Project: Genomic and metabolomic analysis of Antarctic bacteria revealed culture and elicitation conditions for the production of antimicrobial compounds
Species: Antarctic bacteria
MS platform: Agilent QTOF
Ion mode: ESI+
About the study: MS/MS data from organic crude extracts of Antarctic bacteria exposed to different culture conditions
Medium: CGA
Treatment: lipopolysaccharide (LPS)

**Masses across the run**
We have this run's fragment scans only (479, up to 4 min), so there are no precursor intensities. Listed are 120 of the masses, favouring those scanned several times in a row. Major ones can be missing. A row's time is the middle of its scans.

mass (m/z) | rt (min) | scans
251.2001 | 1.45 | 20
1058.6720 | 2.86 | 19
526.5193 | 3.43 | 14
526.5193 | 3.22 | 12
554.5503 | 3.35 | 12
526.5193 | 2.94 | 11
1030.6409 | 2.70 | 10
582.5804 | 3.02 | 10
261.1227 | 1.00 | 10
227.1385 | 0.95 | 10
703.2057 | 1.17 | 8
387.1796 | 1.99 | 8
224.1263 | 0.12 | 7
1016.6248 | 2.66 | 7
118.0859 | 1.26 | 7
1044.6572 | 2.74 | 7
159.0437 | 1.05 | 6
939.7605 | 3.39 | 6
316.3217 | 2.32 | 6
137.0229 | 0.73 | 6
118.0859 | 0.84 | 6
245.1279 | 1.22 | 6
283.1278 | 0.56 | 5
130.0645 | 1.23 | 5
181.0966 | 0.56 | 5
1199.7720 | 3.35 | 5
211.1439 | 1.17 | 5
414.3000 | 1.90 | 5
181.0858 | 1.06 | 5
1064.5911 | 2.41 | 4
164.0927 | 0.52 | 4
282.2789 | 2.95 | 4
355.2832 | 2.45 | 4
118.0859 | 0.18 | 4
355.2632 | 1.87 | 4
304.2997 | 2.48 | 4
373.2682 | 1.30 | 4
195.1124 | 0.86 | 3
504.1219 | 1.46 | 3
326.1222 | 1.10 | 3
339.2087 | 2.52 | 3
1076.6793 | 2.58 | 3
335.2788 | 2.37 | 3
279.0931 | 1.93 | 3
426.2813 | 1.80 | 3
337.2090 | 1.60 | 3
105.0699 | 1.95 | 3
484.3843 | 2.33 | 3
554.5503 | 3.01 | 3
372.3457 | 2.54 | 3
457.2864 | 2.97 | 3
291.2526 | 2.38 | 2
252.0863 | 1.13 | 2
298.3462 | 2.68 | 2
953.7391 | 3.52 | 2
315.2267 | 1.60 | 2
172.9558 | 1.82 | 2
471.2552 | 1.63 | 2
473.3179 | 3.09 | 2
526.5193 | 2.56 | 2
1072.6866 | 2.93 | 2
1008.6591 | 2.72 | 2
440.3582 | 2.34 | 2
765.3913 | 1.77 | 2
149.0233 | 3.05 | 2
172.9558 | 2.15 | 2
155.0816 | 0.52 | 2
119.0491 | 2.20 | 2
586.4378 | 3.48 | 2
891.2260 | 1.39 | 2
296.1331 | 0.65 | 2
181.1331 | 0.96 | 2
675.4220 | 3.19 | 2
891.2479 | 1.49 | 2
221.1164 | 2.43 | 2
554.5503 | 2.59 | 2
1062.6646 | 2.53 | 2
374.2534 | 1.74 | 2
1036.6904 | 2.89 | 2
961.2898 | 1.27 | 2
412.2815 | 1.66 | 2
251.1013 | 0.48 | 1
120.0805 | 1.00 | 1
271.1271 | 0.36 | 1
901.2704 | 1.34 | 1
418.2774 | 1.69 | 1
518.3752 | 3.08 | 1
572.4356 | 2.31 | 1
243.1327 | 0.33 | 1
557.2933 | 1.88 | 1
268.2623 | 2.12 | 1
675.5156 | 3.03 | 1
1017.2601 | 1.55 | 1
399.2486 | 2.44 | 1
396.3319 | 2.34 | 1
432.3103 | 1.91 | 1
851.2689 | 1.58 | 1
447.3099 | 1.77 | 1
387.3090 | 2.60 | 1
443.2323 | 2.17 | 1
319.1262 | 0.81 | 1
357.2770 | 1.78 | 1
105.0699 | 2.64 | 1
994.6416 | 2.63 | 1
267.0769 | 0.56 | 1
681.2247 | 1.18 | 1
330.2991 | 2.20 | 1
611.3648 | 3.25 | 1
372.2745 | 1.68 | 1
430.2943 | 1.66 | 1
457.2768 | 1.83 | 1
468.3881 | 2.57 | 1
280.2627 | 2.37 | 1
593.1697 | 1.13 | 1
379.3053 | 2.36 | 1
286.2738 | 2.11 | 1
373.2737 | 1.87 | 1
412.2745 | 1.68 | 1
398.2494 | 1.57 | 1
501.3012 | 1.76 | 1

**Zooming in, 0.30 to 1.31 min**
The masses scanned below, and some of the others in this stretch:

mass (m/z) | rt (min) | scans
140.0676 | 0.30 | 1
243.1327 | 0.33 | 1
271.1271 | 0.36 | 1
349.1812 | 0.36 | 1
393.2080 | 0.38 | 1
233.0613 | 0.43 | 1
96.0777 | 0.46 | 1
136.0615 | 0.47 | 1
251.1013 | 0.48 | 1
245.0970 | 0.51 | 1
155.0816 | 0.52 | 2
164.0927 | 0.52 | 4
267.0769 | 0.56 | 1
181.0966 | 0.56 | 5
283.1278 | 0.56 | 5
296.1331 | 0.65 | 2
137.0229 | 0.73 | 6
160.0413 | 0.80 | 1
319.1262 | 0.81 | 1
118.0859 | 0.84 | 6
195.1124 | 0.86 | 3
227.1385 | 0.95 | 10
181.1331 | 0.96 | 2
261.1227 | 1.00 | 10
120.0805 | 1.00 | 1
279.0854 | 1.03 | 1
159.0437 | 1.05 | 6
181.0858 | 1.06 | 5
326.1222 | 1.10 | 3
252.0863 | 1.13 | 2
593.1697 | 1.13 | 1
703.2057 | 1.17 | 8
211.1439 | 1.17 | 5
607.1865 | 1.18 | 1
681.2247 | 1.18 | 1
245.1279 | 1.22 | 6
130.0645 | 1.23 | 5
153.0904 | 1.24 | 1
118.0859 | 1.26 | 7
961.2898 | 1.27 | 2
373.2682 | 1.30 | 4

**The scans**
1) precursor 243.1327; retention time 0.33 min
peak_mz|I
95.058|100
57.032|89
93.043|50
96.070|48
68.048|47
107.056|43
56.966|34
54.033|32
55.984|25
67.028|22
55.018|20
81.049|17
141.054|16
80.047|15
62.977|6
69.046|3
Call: By mass alone: 67.028 C3H3N2+, 55.018 C3H3O+, 54.033 C3H4N+.

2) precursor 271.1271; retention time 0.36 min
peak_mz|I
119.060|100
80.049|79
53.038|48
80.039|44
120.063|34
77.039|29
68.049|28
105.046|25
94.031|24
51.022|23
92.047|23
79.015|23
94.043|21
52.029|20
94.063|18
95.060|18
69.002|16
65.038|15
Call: Neutral losses: C8H13NO5 to 68.049. By mass alone: 95.060 C5H7N2+, 80.049 C5H6N+, 77.039 C6H5+.

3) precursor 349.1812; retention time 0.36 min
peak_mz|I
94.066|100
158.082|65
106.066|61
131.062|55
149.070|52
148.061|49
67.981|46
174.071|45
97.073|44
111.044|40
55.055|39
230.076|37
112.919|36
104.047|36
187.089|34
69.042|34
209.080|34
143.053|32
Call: By mass alone: 94.066 C6H8N+, 55.055 C4H7+.

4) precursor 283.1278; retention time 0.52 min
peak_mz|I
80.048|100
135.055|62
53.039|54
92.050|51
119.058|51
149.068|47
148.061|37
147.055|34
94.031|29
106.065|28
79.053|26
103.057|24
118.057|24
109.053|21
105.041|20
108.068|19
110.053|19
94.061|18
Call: Neutral losses: C8H13NO5 to 80.048. By mass alone: 53.039 C4H5+. Tentative formulas, best first: C13H19N2O5+, score 0.38.

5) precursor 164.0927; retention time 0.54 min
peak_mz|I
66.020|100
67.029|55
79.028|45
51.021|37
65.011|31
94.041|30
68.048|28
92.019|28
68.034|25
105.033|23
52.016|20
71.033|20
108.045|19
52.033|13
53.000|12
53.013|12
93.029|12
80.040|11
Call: Likely formula C7H9N5 ([M+H]+, ion C7H10N5+). (p = 0.94).
Annotated peaks: 94.041: C4H4N3+ loss of C3H6N2; 79.028: C4H3N2+ loss of C3H7N3; 68.048: C4H6N+ loss of C3H4N4; 67.029: C3H3N2+ loss of C4H7N3; 53.013: C2HN2+
Possible structures (probability): 6-dimethylaminopurine, CN(C)c1ncnc2nc[nH]c12 as [M+H]+: 29%; 3,9-dimethyladenine, Cn1cnc2c(N)nc[n+](C)c21 as [M]+: 6%; other: 65%

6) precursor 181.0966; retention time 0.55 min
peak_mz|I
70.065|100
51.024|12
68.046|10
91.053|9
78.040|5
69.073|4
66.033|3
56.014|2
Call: Composition C9H13N2O2+; not identified further. (p = 1.00).
Annotated peaks: 91.053: C7H7+ loss of C2H6N2O2; 70.065: C4H8N+; 51.024: C4H3+

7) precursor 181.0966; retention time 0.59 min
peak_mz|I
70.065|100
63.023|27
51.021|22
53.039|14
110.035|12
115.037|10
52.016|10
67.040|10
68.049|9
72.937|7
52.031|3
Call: Composition C9H13N2O2+; not identified further. (p = 1.00).
Annotated peaks: 70.065: C4H8N+; 68.049: C4H6N+; 63.023: C5H3+; 53.039: C4H5+

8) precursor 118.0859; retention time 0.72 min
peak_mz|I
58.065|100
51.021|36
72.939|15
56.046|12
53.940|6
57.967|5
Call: Composition C5H12NO2+; not identified further. (p = 1.00).
Annotated peaks: 58.065: C3H8N+ loss of C2H4O2; 51.021: C4H3+

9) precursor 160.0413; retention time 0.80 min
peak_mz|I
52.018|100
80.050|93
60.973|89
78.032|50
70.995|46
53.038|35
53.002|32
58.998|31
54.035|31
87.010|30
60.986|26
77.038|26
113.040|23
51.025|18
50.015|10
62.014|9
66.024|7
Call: Tentative formulas, best first: C6H10NO2S+, score 0.89. Assuming C6H10NO2S+: fragments: 80.050 C5H6N+, 78.032 C5H4N+, 77.038 C6H5+, 70.995 C3H3S+, 60.973 CHOS+, 54.035 C3H4N+, 53.038 C4H5+, 53.002 C3HO+, 52.018 C3H2N+.

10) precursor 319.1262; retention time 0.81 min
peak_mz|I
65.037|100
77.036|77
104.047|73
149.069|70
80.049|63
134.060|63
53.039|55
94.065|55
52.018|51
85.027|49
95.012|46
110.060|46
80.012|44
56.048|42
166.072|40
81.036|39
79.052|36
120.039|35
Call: By mass alone: 56.048 C3H6N+, 53.039 C4H5+, 52.018 C3H2N+.

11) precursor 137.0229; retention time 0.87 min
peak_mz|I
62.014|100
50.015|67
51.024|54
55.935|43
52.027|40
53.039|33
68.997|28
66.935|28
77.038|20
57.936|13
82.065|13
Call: Composition C7H5O3+; not identified further. (p = 0.96).
Annotated peaks: 68.997: C3HO2+ loss of C4H4O; 53.039: C4H5+ loss of C3O3; 51.024: C4H3+ loss of C3H2O3

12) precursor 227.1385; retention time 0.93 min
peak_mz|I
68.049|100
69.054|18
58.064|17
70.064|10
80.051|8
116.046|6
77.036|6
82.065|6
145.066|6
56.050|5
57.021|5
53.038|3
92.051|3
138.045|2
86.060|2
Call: Likely formula C11H18N2O3 ([M+H]+, ion C11H19N2O3+). (p = 0.95).
Annotated peaks: 145.066: C10H9O+; 82.065: C5H8N+; 80.051: C5H6N+; 70.064: C4H8N+; 68.049: C4H6N+; 58.064: C3H8N+; 56.050: C3H6N+
Possible structures for C11H18N2O3 [M+H]+ (probability): CC(C)CC1NC(=O)C2C(O)CCN2C1=O: 10%; cyclo(L-Leu-L-4-Hyp), CC(C)CC1NC(=O)C2CC(O)CN2C1=O: 9%; CCC(C)C1NC(=O)C2C(O)CCN2C1=O: 6%; CCC(C)C1NC(=O)C2CC(O)CN2C1=O: 4%; other: 71%

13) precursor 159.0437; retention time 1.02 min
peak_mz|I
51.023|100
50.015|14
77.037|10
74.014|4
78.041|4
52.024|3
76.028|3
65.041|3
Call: Composition C10H7O2+; not identified further. (p = 1.00).
Annotated peaks: 77.037: C6H5+ loss of C4H2O2; 51.023: C4H3+

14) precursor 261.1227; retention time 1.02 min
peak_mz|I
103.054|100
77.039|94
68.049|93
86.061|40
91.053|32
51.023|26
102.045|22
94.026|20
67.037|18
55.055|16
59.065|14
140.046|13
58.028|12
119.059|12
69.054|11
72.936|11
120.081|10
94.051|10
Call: Likely formula C14H16N2O3 ([M+H]+, ion C14H17N2O3+). (p = 0.94). Likely class: Carboxylic acids and derivatives.
Annotated peaks: 120.081: C8H10N+; 119.059: C7H7N2+; 103.054: C8H7+; 94.051: C2H8NO3+; 91.053: C7H7+; 86.061: C4H8NO+; 77.039: C6H5+; 68.049: C4H6N+; 58.028: C2H4NO+; 55.055: C4H7+; 51.023: C4H3+
Possible structures for C14H16N2O3 [M+H]+ (probability): cyclo(Phe-4-Hyp), O=C1C(Cc2ccccc2)N=C(O)C2CC(O)CN12: 32%; cyclo(-L-Phe-D-6-Hyp), O=C1C(Cc2ccccc2)N=C(O)C2(O)CCCN12: 7%; CC12CCC(=O)N1C(Cc1ccccc1)C(=O)N2O: 6%; O=C1NC(Cc2ccccc2)C(=O)N2CCC(O)C12: 5%; other: 50%

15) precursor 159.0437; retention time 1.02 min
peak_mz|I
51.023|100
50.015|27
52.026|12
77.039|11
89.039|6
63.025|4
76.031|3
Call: Composition C10H7O2+; not identified further. (p = 1.00).
Annotated peaks: 89.039: C7H5+ loss of C3H2O2; 77.039: C6H5+ loss of C4H2O2; 51.023: C4H3+

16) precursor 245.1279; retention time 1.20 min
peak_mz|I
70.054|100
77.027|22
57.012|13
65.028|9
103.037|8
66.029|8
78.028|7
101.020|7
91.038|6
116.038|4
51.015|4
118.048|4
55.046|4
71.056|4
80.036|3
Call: Composition C14H17N2O2+; not identified further. A better scan would help confirm this. Much of the strong signal is not assigned to this ion.

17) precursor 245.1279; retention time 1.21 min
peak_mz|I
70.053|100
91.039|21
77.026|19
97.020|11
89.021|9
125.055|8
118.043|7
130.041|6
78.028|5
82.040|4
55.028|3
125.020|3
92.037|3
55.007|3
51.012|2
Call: [M+H]+ of C14H16N2O2; a weak lead is cyclo(L-Phe-D-Pro), O=C1NC(Cc2ccccc2)C(=O)N2CCCC12 or something close to it. A better scan would help confirm this. (p = 0.66)

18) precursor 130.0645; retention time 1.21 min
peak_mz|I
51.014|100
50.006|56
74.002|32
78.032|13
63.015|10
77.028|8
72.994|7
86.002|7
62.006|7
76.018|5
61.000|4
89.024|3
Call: Tentative composition C9H8N+. Much of the strong signal is not assigned to this ion.

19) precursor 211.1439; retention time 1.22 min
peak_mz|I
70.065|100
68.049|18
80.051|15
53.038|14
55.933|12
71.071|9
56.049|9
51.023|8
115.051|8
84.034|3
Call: [M+H]+ of C11H18N2O2; a weak lead is Cyclo(proline-leucine), CC(C)CC1NC(=O)C2CCCN2C1=O or something close to it. (p = 0.56). Likely class: Carboxylic acids and derivatives.
Annotated peaks: 115.051: C4H7N2O2+ loss of C7H12; 70.065: C4H8N+; 68.049: C4H6N+; 56.049: C3H6N+; 53.038: C4H5+; 51.023: C4H3+

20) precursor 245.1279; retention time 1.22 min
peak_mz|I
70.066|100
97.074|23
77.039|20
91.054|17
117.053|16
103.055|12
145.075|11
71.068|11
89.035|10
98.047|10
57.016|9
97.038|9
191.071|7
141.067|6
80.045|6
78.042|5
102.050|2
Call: Composition C14H17N2O2+; not identified further. (p = 1.00).
Annotated peaks: 145.075: C9H9N2+; 141.067: C6H9N2O2+; 103.055: C8H7+; 97.074: C5H9N2+; 97.038: C4H5N2O+; 91.054: C7H7+; 89.035: C2H5N2O2+; 77.039: C6H5+; 70.066: C4H8N+

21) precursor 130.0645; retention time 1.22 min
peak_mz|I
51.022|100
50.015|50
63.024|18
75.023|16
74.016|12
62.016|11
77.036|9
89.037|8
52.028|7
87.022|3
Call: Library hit: Quinoline; C9H7N; [M+H]+; c1ccc2ncccc2c1.
Annotated peaks: 63.024: C5H3+ loss of C4H5N; 51.022: C4H3+ loss of C5H5N

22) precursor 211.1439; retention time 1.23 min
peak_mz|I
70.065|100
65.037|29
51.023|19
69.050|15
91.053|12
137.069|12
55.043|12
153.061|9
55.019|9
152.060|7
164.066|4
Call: Likely formula C11H18N2O2 ([M+H]+, ion C11H19N2O2+). (p = 0.90).
Annotated peaks: 137.069: C7H9N2O+ loss of C4H10O; 91.053: C7H7+; 70.065: C4H8N+; 65.037: C5H5+; 55.019: C3H3O+; 51.023: C4H3+
Possible structures for C11H18N2O2 [M+H]+ (probability): Cyclo(proline-leucine), CC(C)CC1NC(=O)C2CCCN2C1=O: 19%; other: 81%

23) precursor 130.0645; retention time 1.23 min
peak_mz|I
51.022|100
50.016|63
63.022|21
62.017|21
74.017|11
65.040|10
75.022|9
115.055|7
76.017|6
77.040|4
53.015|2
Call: [M+H]+, C9H7N, c12ccccc1cccn2, Quinoline [level 2] Stereochemistry is not determined. Compound class: Organoheterocyclic compounds / Quinolines and derivatives.
Annotated peaks: 77.040: C6H5+ phenyl; 63.022: C5H3+ loss of C4H5N; 51.022: C4H3+ loss of C5H5N

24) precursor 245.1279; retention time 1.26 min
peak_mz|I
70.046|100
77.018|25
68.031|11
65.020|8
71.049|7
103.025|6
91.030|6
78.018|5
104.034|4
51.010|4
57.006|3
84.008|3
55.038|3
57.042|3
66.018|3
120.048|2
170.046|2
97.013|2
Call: Tentative composition C14H17N2O2+. A better scan would help confirm this. Much of the strong signal is not assigned to this ion.

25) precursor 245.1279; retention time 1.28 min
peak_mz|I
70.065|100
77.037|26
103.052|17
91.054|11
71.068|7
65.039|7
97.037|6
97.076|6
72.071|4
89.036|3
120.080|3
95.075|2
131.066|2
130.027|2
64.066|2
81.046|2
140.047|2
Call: [M+H]+ of C14H16N2O2; a weak lead is cyclo(L-Phe-D-Pro), O=C1NC(Cc2ccccc2)C(=O)N2CCCC12 or something close to it. (p = 0.70).
Annotated peaks: 97.076: C5H9N2+; 91.054: C7H7+; 77.037: C6H5+; 70.065: C4H8N+; 65.039: C5H5+

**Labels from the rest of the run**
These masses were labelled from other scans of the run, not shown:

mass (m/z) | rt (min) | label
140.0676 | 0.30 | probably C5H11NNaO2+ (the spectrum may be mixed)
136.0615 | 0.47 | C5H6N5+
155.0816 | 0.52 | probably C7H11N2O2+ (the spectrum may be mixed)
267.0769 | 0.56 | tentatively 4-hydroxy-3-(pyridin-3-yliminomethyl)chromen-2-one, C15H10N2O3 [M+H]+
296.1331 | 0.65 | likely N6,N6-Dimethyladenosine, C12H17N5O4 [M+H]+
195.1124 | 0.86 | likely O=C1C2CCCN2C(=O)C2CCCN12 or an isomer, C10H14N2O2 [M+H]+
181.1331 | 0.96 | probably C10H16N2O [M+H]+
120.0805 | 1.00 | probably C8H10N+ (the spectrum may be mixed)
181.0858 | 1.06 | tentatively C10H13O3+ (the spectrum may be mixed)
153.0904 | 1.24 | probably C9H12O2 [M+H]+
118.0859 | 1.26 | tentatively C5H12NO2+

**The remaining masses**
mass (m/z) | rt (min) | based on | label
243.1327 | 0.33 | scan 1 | no label
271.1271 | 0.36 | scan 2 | no label
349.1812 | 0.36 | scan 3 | no label
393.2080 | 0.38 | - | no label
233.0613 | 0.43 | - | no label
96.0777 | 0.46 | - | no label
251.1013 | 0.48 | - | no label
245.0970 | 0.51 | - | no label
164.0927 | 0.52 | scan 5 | probably C7H9N5 [M+H]+
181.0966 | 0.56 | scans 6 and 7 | C9H13N2O2+
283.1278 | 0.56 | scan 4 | no label
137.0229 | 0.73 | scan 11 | C7H5O3+
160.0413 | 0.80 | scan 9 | no label
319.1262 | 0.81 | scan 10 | no label
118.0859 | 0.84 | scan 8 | C5H12NO2+
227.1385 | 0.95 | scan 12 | probably C11H18N2O3 [M+H]+
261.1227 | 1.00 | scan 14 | probably C14H16N2O3 [M+H]+
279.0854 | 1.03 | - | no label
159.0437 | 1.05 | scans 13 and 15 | C10H7O2+
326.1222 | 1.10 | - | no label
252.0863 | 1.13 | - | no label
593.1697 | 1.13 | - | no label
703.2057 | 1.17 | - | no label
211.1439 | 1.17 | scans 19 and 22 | tentatively Cyclo(proline-leucine) or an isomer, C11H18N2O2 [M+H]+
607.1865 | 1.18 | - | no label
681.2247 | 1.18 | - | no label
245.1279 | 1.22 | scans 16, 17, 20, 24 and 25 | tentatively cyclo(L-Phe-D-Pro) or an isomer, C14H16N2O2 [M+H]+
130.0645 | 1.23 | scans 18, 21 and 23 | putatively Quinoline, C9H7N [M+H]+
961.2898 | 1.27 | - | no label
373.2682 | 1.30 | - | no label